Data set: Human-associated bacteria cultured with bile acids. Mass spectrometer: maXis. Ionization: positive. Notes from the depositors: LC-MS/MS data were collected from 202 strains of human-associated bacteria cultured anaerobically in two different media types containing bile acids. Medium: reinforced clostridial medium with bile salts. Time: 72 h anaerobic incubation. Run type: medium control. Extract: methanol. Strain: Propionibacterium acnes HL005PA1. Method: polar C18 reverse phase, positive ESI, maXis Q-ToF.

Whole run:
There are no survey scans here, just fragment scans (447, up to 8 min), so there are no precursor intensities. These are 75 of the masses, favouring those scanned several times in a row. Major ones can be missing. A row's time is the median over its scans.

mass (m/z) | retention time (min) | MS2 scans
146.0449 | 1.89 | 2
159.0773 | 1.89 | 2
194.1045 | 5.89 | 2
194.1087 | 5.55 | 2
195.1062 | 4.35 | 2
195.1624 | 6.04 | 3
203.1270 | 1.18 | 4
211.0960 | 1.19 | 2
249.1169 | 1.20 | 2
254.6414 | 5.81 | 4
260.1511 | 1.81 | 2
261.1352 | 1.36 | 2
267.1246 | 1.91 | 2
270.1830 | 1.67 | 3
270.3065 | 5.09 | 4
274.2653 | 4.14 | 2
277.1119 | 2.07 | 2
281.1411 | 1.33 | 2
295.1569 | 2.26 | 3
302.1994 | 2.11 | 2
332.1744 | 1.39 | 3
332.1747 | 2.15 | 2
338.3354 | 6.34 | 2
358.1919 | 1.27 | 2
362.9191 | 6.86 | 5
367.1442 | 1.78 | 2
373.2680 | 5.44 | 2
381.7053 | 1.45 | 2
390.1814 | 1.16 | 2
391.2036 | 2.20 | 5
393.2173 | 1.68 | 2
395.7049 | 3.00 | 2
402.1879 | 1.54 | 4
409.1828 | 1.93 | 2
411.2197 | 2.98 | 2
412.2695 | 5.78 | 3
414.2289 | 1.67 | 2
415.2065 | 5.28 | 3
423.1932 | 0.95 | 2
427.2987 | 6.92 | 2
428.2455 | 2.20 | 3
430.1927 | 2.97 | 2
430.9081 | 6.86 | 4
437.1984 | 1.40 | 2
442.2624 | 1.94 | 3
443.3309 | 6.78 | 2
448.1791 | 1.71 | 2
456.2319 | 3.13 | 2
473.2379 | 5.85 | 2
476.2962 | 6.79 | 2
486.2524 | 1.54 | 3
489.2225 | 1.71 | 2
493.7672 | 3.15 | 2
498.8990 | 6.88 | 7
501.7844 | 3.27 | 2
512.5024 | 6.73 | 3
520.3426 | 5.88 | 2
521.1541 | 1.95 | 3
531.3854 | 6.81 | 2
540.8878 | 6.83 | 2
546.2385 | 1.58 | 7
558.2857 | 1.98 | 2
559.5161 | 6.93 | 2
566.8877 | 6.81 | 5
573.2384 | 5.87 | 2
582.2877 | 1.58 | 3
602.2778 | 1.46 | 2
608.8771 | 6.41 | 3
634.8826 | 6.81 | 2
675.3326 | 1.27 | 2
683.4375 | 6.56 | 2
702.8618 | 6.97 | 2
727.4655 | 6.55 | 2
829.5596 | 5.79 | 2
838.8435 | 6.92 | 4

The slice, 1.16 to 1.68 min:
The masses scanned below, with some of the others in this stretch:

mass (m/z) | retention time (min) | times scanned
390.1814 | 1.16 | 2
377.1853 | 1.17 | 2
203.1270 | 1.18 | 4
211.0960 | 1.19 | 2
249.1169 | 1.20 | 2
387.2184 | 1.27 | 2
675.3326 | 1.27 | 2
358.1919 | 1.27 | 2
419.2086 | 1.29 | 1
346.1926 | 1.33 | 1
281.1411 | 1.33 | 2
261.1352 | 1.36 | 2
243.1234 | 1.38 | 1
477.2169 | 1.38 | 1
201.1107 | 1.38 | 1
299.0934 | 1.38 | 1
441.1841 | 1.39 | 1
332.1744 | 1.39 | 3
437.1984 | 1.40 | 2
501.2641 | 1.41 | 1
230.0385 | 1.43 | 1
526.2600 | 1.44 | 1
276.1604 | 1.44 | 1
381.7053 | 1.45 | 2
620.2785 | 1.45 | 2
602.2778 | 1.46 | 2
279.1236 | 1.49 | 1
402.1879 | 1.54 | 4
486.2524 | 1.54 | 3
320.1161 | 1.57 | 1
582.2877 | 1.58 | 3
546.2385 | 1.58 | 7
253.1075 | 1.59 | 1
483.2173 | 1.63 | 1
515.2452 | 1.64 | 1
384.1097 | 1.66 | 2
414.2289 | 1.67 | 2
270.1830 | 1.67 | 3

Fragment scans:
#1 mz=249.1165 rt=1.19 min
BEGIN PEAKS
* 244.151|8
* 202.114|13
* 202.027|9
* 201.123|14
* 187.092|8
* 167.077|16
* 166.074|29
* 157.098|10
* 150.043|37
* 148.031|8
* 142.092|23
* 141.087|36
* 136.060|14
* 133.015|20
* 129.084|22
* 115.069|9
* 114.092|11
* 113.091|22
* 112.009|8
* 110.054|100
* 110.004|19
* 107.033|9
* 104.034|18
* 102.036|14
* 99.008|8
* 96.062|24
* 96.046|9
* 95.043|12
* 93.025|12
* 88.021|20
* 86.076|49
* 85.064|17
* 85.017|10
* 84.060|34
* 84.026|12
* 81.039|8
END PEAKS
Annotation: No formula scored well. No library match.

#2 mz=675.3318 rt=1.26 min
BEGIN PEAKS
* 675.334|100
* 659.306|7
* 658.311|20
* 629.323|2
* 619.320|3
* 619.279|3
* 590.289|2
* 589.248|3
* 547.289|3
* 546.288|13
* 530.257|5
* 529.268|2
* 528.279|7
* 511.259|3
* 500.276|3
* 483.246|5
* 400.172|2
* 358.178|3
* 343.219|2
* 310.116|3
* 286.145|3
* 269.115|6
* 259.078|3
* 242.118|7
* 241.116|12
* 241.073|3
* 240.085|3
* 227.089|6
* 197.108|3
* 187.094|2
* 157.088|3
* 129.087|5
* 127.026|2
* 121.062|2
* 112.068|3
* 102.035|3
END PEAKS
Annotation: Neutral losses: CH2O2 to 629.323, C5H7NO3 to 546.288. Likely formula C27H46N8O12 ([M+H]+, ion C27H47N8O12+). This scan alone may not settle the call.
Candidates for C27H46N8O12 [M+H]+, with the chance of each: CC(C)CC(NC(=O)C(CCC(=O)O)NC(=O)C(N)CCCN=C(N)N)C(=O)NC(CCC(=O)O)C(=O)NC(CCC(=O)O)C(=O)O (12%); CCC(C)C(NC(=O)C(CCC(=O)O)NC(=O)C(N)CCCNC(=N)N)C(=O)NC(CCC(=O)O)C(=O)NC(CCC(=O)O)C(=O)O (in silico) (3%); something else (85%)

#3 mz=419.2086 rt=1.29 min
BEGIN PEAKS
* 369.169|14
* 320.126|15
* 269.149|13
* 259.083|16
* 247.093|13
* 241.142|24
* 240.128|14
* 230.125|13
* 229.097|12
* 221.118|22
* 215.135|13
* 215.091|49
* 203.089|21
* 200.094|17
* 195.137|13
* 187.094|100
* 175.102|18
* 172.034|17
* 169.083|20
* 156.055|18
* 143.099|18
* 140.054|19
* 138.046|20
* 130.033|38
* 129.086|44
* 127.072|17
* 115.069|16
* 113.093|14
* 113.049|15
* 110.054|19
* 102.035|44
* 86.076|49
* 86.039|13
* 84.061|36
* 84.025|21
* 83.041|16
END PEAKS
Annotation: Low-mass fragments fit 156.055 C9H6N3+. No formula scored well. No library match.

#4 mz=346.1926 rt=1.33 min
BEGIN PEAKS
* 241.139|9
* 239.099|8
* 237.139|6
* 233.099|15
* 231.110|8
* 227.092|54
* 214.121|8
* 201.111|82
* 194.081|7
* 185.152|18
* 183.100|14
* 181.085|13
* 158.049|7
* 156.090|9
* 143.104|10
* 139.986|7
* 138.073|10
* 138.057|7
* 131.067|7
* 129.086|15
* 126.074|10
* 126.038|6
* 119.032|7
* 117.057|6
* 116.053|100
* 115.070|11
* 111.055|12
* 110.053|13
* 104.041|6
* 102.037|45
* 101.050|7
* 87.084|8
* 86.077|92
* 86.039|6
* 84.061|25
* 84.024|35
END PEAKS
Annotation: Low-mass fragments fit 111.055 C5H7N2O+. No formula scored well. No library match.

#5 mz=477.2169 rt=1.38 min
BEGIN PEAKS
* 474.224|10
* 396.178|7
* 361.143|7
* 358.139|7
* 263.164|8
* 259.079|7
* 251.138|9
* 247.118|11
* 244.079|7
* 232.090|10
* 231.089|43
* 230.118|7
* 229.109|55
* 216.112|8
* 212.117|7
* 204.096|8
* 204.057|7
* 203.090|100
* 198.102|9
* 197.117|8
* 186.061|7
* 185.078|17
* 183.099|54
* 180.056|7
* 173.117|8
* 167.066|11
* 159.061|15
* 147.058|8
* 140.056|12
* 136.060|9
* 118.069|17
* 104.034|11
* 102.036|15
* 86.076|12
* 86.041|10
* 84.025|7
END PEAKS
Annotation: Likely formula C19H32N4O10 ([M+H]+, ion C19H33N4O10+). This scan alone may not settle the call.

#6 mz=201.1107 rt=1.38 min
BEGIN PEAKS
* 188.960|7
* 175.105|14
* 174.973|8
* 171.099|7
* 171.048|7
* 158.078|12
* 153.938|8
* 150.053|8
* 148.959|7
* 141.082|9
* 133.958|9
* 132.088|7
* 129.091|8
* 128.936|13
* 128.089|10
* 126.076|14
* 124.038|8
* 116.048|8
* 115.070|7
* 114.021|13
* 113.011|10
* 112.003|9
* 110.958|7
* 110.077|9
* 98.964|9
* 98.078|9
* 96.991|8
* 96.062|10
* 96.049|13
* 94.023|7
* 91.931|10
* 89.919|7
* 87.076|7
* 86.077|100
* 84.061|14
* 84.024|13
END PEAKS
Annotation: Low-mass fragments fit 129.091 C7H13O2+. No formula scored well. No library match.

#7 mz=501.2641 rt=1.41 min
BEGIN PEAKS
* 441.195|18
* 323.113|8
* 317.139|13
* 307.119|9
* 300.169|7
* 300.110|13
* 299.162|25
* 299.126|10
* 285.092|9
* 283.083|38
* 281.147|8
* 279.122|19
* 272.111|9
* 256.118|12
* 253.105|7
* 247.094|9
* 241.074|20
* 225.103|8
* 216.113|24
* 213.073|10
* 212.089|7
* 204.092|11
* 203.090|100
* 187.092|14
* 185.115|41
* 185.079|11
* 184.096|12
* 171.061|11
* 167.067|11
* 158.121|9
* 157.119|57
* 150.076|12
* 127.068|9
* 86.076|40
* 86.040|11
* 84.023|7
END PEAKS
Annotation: Tentative composition C21H37N6O8+. This scan alone may not settle the call.

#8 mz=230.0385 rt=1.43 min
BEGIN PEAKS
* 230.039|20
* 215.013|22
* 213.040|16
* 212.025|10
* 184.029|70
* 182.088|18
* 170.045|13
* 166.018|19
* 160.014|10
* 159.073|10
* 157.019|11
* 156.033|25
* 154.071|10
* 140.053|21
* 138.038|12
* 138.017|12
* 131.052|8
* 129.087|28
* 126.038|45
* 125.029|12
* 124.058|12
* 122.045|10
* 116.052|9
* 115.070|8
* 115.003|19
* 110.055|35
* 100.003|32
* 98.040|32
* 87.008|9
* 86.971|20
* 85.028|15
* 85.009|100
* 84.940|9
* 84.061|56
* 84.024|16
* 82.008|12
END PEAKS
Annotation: Low-mass fragments fit 100.003 C3H2NO3+. No formula scored well. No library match.

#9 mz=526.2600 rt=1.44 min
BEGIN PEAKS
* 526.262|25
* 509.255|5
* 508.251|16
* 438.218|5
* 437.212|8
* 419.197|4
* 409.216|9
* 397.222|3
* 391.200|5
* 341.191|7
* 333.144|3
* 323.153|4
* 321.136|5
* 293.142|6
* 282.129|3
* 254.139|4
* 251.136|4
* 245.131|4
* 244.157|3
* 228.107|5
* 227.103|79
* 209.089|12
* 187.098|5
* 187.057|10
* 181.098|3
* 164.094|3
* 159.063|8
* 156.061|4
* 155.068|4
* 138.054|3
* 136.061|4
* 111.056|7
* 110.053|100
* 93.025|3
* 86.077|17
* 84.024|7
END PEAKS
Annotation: Neutral losses: H2O to 508.251. Tentative composition C22H36N7O8+. This scan alone may not settle the call.

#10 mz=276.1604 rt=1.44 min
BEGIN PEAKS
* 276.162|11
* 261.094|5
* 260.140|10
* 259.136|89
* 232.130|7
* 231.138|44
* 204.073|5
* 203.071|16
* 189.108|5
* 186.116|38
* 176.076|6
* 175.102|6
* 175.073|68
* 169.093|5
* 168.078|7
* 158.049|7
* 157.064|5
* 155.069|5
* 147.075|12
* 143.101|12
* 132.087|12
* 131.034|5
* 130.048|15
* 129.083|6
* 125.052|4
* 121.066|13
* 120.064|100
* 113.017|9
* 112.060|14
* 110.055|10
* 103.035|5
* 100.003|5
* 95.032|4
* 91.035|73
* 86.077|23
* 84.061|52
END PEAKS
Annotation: Neutral losses: CH3NO to 231.138. Low-mass fragments fit 100.003 C3H2NO3+. No formula scored well. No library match.

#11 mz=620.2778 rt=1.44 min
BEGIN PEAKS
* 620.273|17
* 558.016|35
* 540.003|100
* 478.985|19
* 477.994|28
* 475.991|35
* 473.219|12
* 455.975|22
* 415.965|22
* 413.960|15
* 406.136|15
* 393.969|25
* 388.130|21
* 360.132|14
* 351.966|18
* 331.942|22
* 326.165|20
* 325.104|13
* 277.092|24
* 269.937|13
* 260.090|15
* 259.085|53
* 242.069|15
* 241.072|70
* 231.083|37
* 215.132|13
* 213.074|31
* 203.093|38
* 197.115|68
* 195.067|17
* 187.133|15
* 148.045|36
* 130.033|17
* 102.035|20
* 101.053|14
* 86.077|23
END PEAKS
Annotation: Tentative composition C25H42N5O13+. This scan alone may not settle the call.

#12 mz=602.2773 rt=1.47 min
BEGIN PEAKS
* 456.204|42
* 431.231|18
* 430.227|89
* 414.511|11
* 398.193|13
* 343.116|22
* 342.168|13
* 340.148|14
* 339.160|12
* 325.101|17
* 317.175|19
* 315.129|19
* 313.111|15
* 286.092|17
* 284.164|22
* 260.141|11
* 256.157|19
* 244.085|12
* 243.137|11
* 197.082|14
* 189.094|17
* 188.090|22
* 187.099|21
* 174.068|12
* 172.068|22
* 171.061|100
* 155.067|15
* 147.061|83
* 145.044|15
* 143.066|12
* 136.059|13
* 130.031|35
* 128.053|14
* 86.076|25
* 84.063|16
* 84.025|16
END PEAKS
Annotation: Likely formula C24H39N7O11 ([M+H]+, ion C24H40N7O11+). Likely class: Carboxylic acids and derivatives. This scan alone may not settle the call.

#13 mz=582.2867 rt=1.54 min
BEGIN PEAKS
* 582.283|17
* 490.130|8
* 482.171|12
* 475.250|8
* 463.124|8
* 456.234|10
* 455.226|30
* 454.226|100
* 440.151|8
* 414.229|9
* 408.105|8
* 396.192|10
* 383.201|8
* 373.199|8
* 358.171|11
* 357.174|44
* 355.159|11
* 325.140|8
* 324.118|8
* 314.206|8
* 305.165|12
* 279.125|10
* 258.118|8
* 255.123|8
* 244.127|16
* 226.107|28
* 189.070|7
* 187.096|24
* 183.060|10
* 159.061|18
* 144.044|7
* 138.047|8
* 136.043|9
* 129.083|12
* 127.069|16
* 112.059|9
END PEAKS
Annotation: Tentative composition C25H40N7O9+. This scan alone may not settle the call.
Candidates for C25H39N7O9 [M+H]+, with the chance of each: CC(N)C(=O)NCC(=O)N1CCCC1C(=O)N1CC(O)CC1C(=O)NCC(=O)N1CCCC1C(=O)NC(C)C(=O)O (in silico) (10%); something else (90%)

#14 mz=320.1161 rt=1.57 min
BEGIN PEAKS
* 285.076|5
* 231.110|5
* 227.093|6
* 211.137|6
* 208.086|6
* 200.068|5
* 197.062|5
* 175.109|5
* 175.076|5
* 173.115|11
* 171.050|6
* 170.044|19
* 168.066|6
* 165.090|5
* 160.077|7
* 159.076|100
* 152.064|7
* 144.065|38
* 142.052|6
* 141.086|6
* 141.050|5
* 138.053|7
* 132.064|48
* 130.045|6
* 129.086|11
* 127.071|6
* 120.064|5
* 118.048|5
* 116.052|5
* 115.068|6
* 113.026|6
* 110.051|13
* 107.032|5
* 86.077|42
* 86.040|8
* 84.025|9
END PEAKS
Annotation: Low-mass fragments fit 168.066 C8H10NO3+, 144.065 C6H10NO3+. No formula scored well. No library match.

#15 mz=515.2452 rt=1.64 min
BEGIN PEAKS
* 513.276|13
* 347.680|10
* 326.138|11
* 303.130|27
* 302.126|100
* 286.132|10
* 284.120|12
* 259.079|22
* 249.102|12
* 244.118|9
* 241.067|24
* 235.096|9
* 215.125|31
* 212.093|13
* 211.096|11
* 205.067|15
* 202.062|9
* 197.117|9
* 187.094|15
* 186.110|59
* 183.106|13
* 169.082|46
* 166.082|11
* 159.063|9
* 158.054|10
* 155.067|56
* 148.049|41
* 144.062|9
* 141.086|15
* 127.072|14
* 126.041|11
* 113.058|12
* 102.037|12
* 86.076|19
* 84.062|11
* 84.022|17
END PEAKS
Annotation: Likely formula C21H34N6O9 ([M+H]+, ion C21H35N6O9+). This scan alone may not settle the call.
Candidates for C21H34N6O9 [M+H]+, with the chance of each: CC(C)C(NC(=O)C(N)CC(N)=O)C(=O)N1CCCC1C(=O)NCC(=O)NC(CCC(=O)O)C(=O)O (in silico) (11%); something else (89%)

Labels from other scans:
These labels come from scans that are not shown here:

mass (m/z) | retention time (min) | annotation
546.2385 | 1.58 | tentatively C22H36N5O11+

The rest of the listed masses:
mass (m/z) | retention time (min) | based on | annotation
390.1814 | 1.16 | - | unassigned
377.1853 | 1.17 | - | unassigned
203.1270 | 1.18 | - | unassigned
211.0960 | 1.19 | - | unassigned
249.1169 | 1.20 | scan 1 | unassigned
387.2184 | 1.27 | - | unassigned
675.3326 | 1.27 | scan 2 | probably C27H46N8O12 [M+H]+
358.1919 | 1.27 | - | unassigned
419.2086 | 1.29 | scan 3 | unassigned
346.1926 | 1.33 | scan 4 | unassigned
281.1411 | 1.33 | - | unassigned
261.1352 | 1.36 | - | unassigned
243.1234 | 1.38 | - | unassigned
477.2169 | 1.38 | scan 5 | probably C19H32N4O10 [M+H]+
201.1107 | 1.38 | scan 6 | unassigned
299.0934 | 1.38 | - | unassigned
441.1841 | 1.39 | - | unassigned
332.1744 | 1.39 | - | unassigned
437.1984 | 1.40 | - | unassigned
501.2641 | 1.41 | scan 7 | tentatively C21H37N6O8+
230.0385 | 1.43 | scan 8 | unassigned
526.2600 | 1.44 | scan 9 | tentatively C22H36N7O8+
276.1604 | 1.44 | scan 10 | unassigned
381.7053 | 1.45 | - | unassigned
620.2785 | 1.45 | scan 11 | tentatively C25H42N5O13+
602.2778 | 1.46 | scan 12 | probably C24H39N7O11 [M+H]+
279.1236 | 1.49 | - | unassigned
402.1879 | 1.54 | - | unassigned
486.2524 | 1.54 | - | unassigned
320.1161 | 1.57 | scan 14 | unassigned
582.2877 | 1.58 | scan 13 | tentatively C25H40N7O9+
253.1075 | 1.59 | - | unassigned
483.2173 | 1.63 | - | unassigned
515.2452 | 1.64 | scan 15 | probably C21H34N6O9 [M+H]+
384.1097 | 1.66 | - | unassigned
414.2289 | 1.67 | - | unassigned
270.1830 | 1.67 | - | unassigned